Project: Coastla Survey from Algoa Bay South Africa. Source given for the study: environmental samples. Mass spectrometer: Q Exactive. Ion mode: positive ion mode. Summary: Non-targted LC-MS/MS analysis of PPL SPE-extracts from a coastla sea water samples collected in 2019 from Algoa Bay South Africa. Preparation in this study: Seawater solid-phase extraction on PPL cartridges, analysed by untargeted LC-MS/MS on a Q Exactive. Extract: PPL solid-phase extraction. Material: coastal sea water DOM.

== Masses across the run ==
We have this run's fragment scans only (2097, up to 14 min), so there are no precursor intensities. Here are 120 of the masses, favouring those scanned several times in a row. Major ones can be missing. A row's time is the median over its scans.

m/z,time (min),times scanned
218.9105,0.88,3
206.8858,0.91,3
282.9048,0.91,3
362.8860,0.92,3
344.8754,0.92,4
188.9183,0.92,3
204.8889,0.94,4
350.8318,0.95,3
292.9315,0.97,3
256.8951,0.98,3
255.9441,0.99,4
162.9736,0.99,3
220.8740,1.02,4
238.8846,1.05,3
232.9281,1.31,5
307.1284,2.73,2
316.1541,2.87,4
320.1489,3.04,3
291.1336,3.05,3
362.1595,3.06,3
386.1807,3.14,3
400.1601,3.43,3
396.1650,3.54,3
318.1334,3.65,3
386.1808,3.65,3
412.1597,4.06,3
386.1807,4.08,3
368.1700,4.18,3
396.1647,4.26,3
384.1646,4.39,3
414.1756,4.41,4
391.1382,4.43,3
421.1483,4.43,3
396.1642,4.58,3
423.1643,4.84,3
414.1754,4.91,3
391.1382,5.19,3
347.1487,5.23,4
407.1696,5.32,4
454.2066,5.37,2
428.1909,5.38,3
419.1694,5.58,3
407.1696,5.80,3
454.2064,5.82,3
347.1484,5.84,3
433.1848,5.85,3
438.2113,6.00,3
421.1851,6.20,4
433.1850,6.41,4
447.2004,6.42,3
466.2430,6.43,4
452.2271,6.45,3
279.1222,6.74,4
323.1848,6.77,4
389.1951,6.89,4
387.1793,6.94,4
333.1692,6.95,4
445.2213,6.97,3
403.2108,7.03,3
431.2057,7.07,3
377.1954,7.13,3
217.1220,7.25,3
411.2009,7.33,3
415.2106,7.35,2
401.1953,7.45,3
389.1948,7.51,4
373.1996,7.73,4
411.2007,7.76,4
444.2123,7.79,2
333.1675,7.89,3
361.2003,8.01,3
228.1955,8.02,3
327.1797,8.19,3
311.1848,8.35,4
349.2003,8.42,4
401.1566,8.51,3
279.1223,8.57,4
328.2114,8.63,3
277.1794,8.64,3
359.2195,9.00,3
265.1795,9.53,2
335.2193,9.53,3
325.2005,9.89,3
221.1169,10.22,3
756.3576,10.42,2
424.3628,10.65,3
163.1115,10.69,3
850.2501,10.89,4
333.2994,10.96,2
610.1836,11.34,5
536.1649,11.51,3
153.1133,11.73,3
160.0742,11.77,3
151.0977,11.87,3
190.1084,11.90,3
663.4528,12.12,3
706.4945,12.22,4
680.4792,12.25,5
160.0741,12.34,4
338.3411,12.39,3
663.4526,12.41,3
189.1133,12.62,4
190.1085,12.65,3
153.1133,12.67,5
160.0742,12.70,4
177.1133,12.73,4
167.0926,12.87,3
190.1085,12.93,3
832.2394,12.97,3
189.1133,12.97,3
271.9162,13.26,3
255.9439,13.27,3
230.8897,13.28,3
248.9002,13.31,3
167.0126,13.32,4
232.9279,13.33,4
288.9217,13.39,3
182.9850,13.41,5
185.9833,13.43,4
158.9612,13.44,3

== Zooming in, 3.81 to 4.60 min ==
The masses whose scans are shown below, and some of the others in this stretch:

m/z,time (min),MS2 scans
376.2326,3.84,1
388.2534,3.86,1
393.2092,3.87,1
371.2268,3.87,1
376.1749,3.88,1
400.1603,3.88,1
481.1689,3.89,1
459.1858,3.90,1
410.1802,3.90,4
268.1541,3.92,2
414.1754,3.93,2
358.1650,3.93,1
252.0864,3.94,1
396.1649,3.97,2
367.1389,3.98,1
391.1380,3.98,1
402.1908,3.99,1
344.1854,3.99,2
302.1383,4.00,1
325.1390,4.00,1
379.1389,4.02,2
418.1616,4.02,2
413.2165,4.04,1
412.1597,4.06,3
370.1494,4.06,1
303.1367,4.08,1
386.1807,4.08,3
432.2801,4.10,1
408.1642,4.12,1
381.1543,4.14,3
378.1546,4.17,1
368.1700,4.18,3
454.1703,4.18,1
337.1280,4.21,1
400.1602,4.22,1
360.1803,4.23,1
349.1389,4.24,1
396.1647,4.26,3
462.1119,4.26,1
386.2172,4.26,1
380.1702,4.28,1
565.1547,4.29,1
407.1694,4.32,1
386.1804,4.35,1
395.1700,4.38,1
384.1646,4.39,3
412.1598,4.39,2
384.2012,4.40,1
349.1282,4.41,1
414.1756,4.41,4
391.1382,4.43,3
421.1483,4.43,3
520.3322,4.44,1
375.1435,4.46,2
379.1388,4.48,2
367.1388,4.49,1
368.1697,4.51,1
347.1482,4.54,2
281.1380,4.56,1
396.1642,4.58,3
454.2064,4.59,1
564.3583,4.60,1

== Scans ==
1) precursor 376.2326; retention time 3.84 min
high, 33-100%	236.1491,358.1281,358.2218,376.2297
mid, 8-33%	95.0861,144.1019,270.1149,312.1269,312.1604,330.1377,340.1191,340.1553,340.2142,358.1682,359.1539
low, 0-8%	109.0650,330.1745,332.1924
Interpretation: Fragments with one fitting formula: 144.1019 C7H14NO2+, 109.0650 C7H9O+, 95.0861 C7H11+.

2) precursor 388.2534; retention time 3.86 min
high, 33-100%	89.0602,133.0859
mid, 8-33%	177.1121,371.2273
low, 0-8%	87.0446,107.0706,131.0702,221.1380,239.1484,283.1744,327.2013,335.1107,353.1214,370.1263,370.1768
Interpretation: Best structure, with high confidence: Octaethylene glycol, OCCOCCOCCOCCOCCOCCOCCOCCO (C16H34O9, [M+NH4]+). (p = 0.91).
Peak formulas, by exact mass: 371.2273: C16H35O9+ loss of NH3 | 177.1121: C8H17O4+ (piece *CCOCCOCCOCCO) | 89.0602: C4H9O2+ (piece *CCOCCO) | 87.0446: C4H7O2+
Candidates for C16H34O9 [M+NH4]+, with the chance of each: Octaethylene glycol, OCCOCCOCCOCCOCCOCCOCCOCCO 0.91 | none of these 0.09

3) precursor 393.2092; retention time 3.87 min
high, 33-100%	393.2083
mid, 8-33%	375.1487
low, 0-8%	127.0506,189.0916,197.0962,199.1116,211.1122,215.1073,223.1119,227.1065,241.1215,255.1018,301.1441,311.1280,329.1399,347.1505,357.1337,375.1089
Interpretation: Elutes with scan 2, and the two masses fit one molecule, C16H34O9, as [M+NH4]+ there and [M+Na]+ here. So this ion is probably C16H34NaO9+.

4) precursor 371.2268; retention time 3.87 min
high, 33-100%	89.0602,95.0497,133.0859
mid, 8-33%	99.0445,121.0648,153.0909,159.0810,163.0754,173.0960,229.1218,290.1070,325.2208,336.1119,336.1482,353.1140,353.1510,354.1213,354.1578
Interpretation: Elutes with scan 2, and together they fit one molecule, C16H34O9, as [M+NH4]+ there and [M+H]+ here. The ion is then C16H35O9+.
Peak formulas, by exact mass: 173.0960: C12H13O+ | 163.0754: C10H11O2+ | 159.0810: C11H11O+ | 153.0909: C9H13O2+ | 121.0648: C8H9O+ | 99.0445: C5H7O2+ | 95.0497: C6H7O+ | 89.0602: C4H9O2+

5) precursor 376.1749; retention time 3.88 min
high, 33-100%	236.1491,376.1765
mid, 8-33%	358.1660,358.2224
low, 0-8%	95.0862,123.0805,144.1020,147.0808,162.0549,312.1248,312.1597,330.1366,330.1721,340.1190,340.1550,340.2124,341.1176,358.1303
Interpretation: Ion formula C20H26NO6+; adduct and structure open. This scan alone may not settle the call.

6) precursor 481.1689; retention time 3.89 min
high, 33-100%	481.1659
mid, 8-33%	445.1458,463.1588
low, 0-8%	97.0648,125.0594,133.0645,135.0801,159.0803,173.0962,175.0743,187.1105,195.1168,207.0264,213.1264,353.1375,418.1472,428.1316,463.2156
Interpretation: Neutral losses: H2O to 463.1588. Fragments with one fitting formula: 159.0803 C11H11O+, 97.0648 C6H9O+. Candidate ion formulas, none certain: C22H24F3N4O5+, score 0.27.

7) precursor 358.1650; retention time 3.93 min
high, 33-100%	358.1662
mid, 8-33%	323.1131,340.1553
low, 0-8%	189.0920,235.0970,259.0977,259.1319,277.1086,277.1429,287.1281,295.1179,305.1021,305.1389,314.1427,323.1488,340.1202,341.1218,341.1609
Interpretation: Likely metal adduct ion. (p = 0.54)

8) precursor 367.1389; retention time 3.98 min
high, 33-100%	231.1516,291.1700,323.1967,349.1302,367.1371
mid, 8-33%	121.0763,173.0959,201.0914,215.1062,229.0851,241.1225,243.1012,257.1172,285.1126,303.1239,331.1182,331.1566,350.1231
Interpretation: Best ion formula, uncertain: C18H23O8+. (p = 0.60).
Peak formulas, by exact mass: 367.1371: C18H23O8+ (precursor) | 331.1182: C18H19O6+ loss of 2 H2O | 303.1239: C17H19O5+ loss of CH2O2 + H2O | 285.1126: C17H17O4+ | 257.1172: C16H17O3+ | 243.1012: C15H15O3+ | 241.1225: C16H17O2+ | 215.1062: C14H15O2+ | 201.0914: C13H13O2+ | 173.0959: C12H13O+

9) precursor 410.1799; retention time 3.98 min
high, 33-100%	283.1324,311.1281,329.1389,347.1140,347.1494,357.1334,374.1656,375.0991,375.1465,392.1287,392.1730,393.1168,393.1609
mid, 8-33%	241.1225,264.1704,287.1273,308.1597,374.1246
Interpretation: Ion formula C20H28NO8+; adduct and structure open. (p = 1.00).
Peak formulas, by exact mass: 357.1334: C20H21O6+ loss of 2 H2O + NH3 | 347.1494: C19H23O6+ loss of CH5NO2 | 347.1140: C18H19O7+ | 329.1389: C19H21O5+ | 311.1281: C19H19O4+ | 287.1273: C17H19O4+ | 283.1324: C18H19O3+ | 241.1225: C16H17O2+

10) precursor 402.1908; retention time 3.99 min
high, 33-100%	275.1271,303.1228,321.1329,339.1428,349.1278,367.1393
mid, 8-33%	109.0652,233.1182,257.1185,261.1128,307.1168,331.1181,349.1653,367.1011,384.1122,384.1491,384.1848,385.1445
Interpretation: Fragments with one fitting formula: 109.0652 C7H9O+.

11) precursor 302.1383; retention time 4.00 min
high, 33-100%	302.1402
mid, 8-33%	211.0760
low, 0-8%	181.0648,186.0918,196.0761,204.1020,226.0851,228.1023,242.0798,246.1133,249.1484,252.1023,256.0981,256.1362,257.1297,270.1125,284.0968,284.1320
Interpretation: Tentatively Crinamine, COC1C=CC23c4cc5c(cc4CN(CC2O)C3C1)OCO5 (C17H19NO4, [M+H]+). (p = 0.57).
Peak formulas, by exact mass: 302.1402: C17H20NO4+ (precursor) | 270.1125: C16H16NO3+ loss of CH4O | 256.0981: C15H14NO3+ loss of C2H6O | 252.1023: C16H14NO2+ | 246.1133: C14H16NO3+ loss of C3H4O | 228.1023: C14H14NO2+ loss of C3H6O2 | 211.0760: C14H11O2+ loss of C3H9NO2 | 204.1020: C12H14NO2+ loss of C5H6O2 | 196.0761: C13H10NO+ | 186.0918: C12H12NO+ | 181.0648: C13H9O+
Candidates for C17H19NO4 [M+H]+, with the chance of each: Crinamine, COC1C=CC23c4cc5c(cc4CN(CC2O)C3C1)OCO5 0.57 | Noroxycodone, COc1ccc2c3c1OC1C(=O)CCC4(O)C(C2)NCCC314 0.13 | COC1c2cc3c(cc2C24C=CC(O)CC2N1CC4)OCO3 0.04 | none of these 0.26

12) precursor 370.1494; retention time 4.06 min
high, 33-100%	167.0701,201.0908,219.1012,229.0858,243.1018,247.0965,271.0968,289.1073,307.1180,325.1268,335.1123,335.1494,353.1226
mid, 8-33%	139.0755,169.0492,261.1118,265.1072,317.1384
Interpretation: Likely formula C17H20O8 ([M+NH4]+, ion C17H24NO8+). (p = 0.99).
Peak formulas, by exact mass: 353.1226: C17H21O8+ loss of NH3 | 335.1123: C17H19O7+ loss of H2O + NH3 | 307.1180: C16H19O6+ loss of CH5NO2 | 289.1073: C16H17O5+ | 271.0968: C16H15O4+ | 265.1072: C14H17O5+ | 261.1118: C15H17O4+ | 247.0965: C14H15O4+ | 243.1018: C15H15O3+ | 229.0858: C14H13O3+ | 219.1012: C13H15O3+ | 201.0908: C13H13O2+ | 169.0492: C8H9O4+ | 167.0701: C9H11O3+ | 139.0755: C8H11O2+

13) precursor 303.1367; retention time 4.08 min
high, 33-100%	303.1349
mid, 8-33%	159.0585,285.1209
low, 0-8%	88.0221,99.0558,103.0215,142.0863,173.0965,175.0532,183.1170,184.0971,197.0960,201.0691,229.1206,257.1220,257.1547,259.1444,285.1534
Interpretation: Fragments with one fitting formula: 142.0863 C7H12NO2+, 99.0558 C4H7N2O+.

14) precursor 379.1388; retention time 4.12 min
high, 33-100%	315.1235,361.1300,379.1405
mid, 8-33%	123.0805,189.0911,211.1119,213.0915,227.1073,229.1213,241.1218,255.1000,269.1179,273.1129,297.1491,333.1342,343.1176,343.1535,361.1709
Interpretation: Ion formula C19H23O8+; adduct and structure open. (p = 0.98).
Peak formulas, by exact mass: 379.1405: C19H23O8+ (precursor) | 361.1300: C19H21O7+ loss of H2O | 343.1176: C19H19O6+ loss of 2 H2O | 333.1342: C18H21O6+ loss of CH2O2 | 315.1235: C18H19O5+ loss of CH2O2 + H2O | 273.1129: C16H17O4+ | 269.1179: C17H17O3+ | 241.1218: C16H17O2+ | 227.1073: C15H15O2+ | 213.0915: C14H13O2+ | 211.1119: C15H15O+ | 189.0911: C12H13O2+ | 123.0805: C8H11O+

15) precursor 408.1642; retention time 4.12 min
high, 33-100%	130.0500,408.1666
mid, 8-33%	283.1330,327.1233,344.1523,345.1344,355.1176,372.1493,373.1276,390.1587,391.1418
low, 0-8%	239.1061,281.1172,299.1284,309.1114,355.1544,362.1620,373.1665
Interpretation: Ion formula C20H26NO8+; adduct and structure open. (p = 0.96).
Peak formulas, by exact mass: 408.1666: C20H26NO8+ (precursor) | 373.1276: C20H21O7+ loss of H2O + NH3 | 355.1176: C20H19O6+ loss of 2 H2O + NH3 | 345.1344: C19H21O6+ loss of CH5NO2 | 327.1233: C19H19O5+ | 299.1284: C18H19O4+ | 283.1330: C18H19O3+ | 281.1172: C18H17O3+ | 239.1061: C16H15O2+

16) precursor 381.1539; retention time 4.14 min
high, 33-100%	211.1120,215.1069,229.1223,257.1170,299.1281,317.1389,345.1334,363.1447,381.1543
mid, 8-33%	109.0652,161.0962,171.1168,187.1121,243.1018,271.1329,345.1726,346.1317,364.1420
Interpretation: Ion formula C19H25O8+; adduct and structure open. (p = 1.00).
Peak formulas, by exact mass: 381.1543: C19H25O8+ (precursor) | 363.1447: C19H23O7+ loss of H2O | 345.1334: C19H21O6+ loss of 2 H2O | 317.1389: C18H21O5+ loss of CH2O2 + H2O | 299.1281: C18H19O4+ | 271.1329: C17H19O3+ | 257.1170: C16H17O3+ | 243.1018: C15H15O3+ | 229.1223: C15H17O2+ | 215.1069: C14H15O2+ | 211.1120: C15H15O+ | 187.1121: C13H15O+ | 171.1168: C13H15+ | 109.0652: C7H9O+

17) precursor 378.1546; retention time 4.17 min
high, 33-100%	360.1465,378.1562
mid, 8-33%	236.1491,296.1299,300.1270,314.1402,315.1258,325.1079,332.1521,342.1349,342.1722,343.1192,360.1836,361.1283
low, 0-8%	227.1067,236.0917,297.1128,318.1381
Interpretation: Ion formula C19H24NO7+; adduct and structure open.

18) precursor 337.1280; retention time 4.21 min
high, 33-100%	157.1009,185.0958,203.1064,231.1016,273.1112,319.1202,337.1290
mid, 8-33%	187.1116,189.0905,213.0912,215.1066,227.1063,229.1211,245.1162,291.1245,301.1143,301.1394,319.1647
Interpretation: Ion formula C17H21O7+; adduct and structure open. (p = 0.92).
Peak formulas, by exact mass: 337.1290: C17H21O7+ (precursor) | 231.1016: C14H15O3+ | 227.1063: C15H15O2+ | 215.1066: C14H15O2+ | 213.0912: C14H13O2+ | 203.1064: C13H15O2+ | 189.0905: C12H13O2+ | 187.1116: C13H15O+ | 185.0958: C13H13O+ | 157.1009: C12H13+

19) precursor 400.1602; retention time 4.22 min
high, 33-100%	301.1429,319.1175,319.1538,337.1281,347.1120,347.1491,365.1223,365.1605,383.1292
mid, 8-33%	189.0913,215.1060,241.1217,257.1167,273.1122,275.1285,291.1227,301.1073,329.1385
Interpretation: Likely formula C18H22O9 ([M+NH4]+, ion C18H26NO9+). (p = 0.97).
Peak formulas, by exact mass: 347.1120: C18H19O7+ loss of 2 H2O + NH3 | 337.1281: C17H21O7+ loss of CH5NO2 | 319.1175: C17H19O6+ | 301.1073: C17H17O5+ | 291.1227: C16H19O5+ | 275.1285: C16H19O4+ | 273.1122: C16H17O4+ | 257.1167: C16H17O3+ | 189.0913: C12H13O2+

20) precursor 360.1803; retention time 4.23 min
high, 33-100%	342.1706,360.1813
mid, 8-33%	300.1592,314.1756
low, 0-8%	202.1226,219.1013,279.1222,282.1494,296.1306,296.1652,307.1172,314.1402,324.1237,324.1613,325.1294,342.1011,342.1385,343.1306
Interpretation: Ion formula C20H26NO5+; adduct and structure open. (p = 1.00).
Peak formulas, by exact mass: 360.1813: C20H26NO5+ (precursor) | 342.1706: C20H24NO4+ loss of H2O | 314.1756: C19H24NO3+ loss of CH2O2 | 300.1592: C18H22NO3+ loss of C2H4O2

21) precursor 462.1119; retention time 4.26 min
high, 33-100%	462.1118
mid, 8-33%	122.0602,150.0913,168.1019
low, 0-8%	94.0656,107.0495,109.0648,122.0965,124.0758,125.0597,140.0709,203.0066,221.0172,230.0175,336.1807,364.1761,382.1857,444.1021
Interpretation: Likely formula C19H28BrNO7 ([M+H]+, ion C19H29BrNO7+). (p = 0.96). Class: Macrolides and analogues.
Peak formulas, by exact mass: 462.1118: C19H29BrNO7+ (precursor) | 444.1021: C19H27BrNO6+ loss of H2O | 382.1857: C19H28NO7+ loss of HBr | 364.1761: C19H26NO6+ | 336.1807: C18H26NO5+ | 230.0175: C9H13BrNO+ | 221.0172: C8H14BrO2+ | 203.0066: C8H12BrO+ | 168.1019: C9H14NO2+ | 150.0913: C9H12NO+ | 140.0709: C7H10NO2+ | 125.0597: C7H9O2+ | 124.0758: C7H10NO+ | 122.0965: C8H12N+ | 122.0602: C7H8NO+ | 109.0648: C7H9O+ | 107.0495: C7H7O+ | 94.0656: C6H8N+
Candidates for C19H28BrNO7 [M+H]+, with the chance of each: CC1CC(O)(C(C)Br)C(=O)OC2CCN(C)CC=C(COC(=O)C1(C)O)C2=O (in silico) 0.13 | CC1CC(O)(C(C)O)C(=O)OC2CCN(C)CC=C(COC(=O)C1(C)Br)C2=O (in silico) 0.04 | none of these 0.83

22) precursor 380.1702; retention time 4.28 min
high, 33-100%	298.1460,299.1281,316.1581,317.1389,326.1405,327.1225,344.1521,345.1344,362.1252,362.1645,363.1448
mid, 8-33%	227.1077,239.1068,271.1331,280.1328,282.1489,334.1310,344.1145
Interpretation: Neutral losses: NH3 to 363.1448, H2O + NH3 to 345.1344, 3 H2O to 326.1405.

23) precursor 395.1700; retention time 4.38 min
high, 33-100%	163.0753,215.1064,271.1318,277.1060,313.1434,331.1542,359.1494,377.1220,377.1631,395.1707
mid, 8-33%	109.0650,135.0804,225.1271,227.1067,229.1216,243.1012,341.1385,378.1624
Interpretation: Likely formula C20H26O8 ([M+H]+, ion C20H27O8+). (p = 0.80).
Peak formulas, by exact mass: 395.1707: C20H27O8+ (precursor) | 359.1494: C20H23O6+ loss of 2 H2O | 341.1385: C20H21O5+ loss of 3 H2O | 331.1542: C19H23O5+ loss of CH2O2 + H2O | 313.1434: C19H21O4+ | 243.1012: C15H15O3+ | 227.1067: C15H15O2+ | 225.1271: C16H17O+ | 215.1064: C14H15O2+ | 163.0753: C10H11O2+ | 109.0650: C7H9O+
Candidates for C20H26O8 [M+H]+, with the chance of each: Glaucarubolone, CC1=CC(=O)C(O)C2(C)C1CC1OC(=O)C(O)C3C(C)C(O)C4(O)OCC13C42 0.29 | CC1=CC(=O)C(O)C2(C)C1C(O)C1OC(=O)CC3C(C)C(O)C4(O)OCC31C42 0.04 | none of these 0.67

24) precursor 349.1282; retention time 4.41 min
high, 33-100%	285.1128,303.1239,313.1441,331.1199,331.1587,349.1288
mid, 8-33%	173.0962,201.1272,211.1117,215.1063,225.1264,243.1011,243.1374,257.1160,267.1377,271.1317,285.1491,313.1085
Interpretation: Likely formula C18H20O7 ([M+H]+, ion C18H21O7+). (p = 0.77).
Peak formulas, by exact mass: 349.1288: C18H21O7+ (precursor) | 313.1085: C18H17O5+ loss of 2 H2O | 303.1239: C17H19O5+ loss of CH2O2 | 285.1128: C17H17O4+ loss of CH2O2 + H2O | 243.1374: C16H19O2+ | 243.1011: C15H15O3+ | 215.1063: C14H15O2+ | 211.1117: C15H15O+ | 201.1272: C14H17O+ | 173.0962: C12H13O+

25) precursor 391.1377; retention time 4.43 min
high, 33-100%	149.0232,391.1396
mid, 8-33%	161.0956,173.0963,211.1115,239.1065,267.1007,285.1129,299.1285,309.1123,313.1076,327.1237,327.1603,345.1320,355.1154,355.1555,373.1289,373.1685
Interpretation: Ion formula C20H23O8+; adduct and structure open. (p = 1.00).
Peak formulas, by exact mass: 391.1396: C20H23O8+ (precursor) | 373.1289: C20H21O7+ loss of H2O | 327.1237: C19H19O5+ loss of CH2O2 + H2O | 313.1076: C18H17O5+ loss of C2H6O3 | 309.1123: C19H17O4+ | 299.1285: C18H19O4+ loss of C2H4O4 | 285.1129: C17H17O4+ | 239.1065: C16H15O2+ | 211.1115: C15H15O+ | 173.0963: C12H13O+ | 149.0232: C8H5O3+

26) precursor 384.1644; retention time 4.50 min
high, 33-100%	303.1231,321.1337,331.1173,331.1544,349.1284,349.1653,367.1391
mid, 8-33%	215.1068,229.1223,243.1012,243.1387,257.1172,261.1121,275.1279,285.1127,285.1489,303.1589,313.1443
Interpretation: Likely formula C18H22O8 ([M+NH4]+, ion C18H26NO8+). (p = 0.96).
Peak formulas, by exact mass: 367.1391: C18H23O8+ loss of NH3 | 349.1284: C18H21O7+ loss of H2O + NH3 | 331.1173: C18H19O6+ loss of 2 H2O + NH3 | 321.1337: C17H21O6+ loss of CH5NO2 | 303.1231: C17H19O5+ | 285.1127: C17H17O4+ | 275.1279: C16H19O4+ | 261.1121: C15H17O4+ | 257.1172: C16H17O3+ | 243.1387: C16H19O2+ | 243.1012: C15H15O3+ | 229.1223: C15H17O2+ | 215.1068: C14H15O2+

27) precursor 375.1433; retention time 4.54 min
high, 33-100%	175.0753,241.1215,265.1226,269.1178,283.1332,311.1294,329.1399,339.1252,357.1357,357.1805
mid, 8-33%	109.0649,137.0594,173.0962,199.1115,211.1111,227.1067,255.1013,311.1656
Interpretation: Neutral losses: CH2O2 to 329.1399, CH2O2 + H2O to 311.1294, C6H8O6 to 199.1115. Fragments with one fitting formula: 109.0649 C7H9O+.

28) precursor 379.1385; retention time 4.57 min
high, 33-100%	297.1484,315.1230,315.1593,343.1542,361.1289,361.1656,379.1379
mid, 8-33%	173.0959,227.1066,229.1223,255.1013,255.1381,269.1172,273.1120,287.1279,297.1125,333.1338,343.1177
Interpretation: Ion formula C19H23O8+; adduct and structure open. (p = 0.98).
Peak formulas, by exact mass: 379.1379: C19H23O8+ (precursor) | 361.1289: C19H21O7+ loss of H2O | 343.1177: C19H19O6+ loss of 2 H2O | 333.1338: C18H21O6+ loss of CH2O2 | 315.1230: C18H19O5+ loss of CH2O2 + H2O | 297.1125: C18H17O4+ | 287.1279: C17H19O4+ loss of C2H4O4 | 273.1120: C16H17O4+ | 269.1172: C17H17O3+ | 255.1381: C17H19O2+ | 255.1013: C16H15O3+ | 229.1223: C15H17O2+ | 227.1066: C15H15O2+ | 173.0959: C12H13O+

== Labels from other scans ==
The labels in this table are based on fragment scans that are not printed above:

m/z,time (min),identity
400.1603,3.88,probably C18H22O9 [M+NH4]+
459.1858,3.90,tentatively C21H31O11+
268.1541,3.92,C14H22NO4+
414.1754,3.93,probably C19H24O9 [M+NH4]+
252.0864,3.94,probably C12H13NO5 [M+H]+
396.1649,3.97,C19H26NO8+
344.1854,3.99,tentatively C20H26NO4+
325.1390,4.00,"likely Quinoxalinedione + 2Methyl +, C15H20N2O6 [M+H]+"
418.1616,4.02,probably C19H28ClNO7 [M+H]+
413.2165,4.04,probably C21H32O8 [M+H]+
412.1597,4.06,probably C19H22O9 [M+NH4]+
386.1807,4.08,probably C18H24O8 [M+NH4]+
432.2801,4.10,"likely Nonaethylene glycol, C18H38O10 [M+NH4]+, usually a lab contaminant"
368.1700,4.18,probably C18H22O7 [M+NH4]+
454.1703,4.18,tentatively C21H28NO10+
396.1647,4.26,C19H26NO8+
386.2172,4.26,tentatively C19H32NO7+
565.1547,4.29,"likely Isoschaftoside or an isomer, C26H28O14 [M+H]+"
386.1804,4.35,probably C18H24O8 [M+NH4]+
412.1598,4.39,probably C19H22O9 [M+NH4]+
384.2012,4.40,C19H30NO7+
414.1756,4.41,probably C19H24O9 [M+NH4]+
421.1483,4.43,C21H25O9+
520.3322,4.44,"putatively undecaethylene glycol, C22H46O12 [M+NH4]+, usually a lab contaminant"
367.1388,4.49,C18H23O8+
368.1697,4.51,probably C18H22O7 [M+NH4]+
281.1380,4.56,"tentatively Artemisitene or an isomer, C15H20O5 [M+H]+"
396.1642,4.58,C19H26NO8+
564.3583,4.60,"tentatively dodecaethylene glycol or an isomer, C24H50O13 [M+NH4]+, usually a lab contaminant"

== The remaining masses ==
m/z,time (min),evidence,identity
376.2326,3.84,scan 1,unassigned
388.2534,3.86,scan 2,"Octaethylene glycol, C16H34O9 [M+NH4]+, usually a lab contaminant"
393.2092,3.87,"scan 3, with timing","probably [M+Na]+ of the molecule that gives 388.2534 (Octaethylene glycol), usually a lab contaminant"
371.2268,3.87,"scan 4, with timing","probably [M+H]+ of the molecule that gives 388.2534 (Octaethylene glycol), usually a lab contaminant"
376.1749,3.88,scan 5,probably C20H26NO6+
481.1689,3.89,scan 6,unassigned
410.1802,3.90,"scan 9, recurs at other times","C20H28NO8+ (perhaps background, or a peak's tail)"
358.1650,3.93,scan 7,probably a metal adduct ion
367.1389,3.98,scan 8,tentatively C18H23O8+
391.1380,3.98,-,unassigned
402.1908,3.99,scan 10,unassigned
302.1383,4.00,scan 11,"tentatively Crinamine, C17H19NO4 [M+H]+"
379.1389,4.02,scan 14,C19H23O8+
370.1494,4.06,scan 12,probably C17H20O8 [M+NH4]+
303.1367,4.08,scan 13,unassigned
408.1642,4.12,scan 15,C20H26NO8+
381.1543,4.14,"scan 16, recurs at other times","C19H25O8+ (perhaps background, or a peak's tail)"
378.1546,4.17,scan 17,probably C19H24NO7+
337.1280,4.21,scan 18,C17H21O7+
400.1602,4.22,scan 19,probably C18H22O9 [M+NH4]+
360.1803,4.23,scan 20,C20H26NO5+
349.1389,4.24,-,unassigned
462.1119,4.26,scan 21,probably C19H28BrNO7 [M+H]+
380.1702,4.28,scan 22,unassigned
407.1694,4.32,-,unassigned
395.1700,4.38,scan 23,probably C20H26O8 [M+H]+
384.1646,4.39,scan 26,probably C18H22O8 [M+NH4]+
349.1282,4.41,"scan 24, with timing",probably [M+H-H2O]+ of the molecule that gives 384.1646 (C18H22O8)
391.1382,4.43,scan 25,C20H23O8+
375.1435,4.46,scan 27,unassigned
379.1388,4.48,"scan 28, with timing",probably [M+H-H2O]+ of the molecule that gives 414.1756 (C19H24O9)
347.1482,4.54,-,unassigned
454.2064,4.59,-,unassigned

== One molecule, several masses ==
- At 3.86 min, 3 masses probably come from one molecule, Octaethylene glycol (C16H34O9), usually a lab contaminant: 388.2534 [M+NH4]+, 371.2268 [M+H]+ and 393.2092 [M+Na]+.
- At 4.39 min, 2 masses probably come from one molecule, C18H22O8: 384.1646 [M+NH4]+ and 349.1282 [M+H-H2O]+.
- At 4.41 min, 2 masses probably come from one molecule, C19H24O9: 414.1756 [M+NH4]+ and 379.1388 [M+H-H2O]+.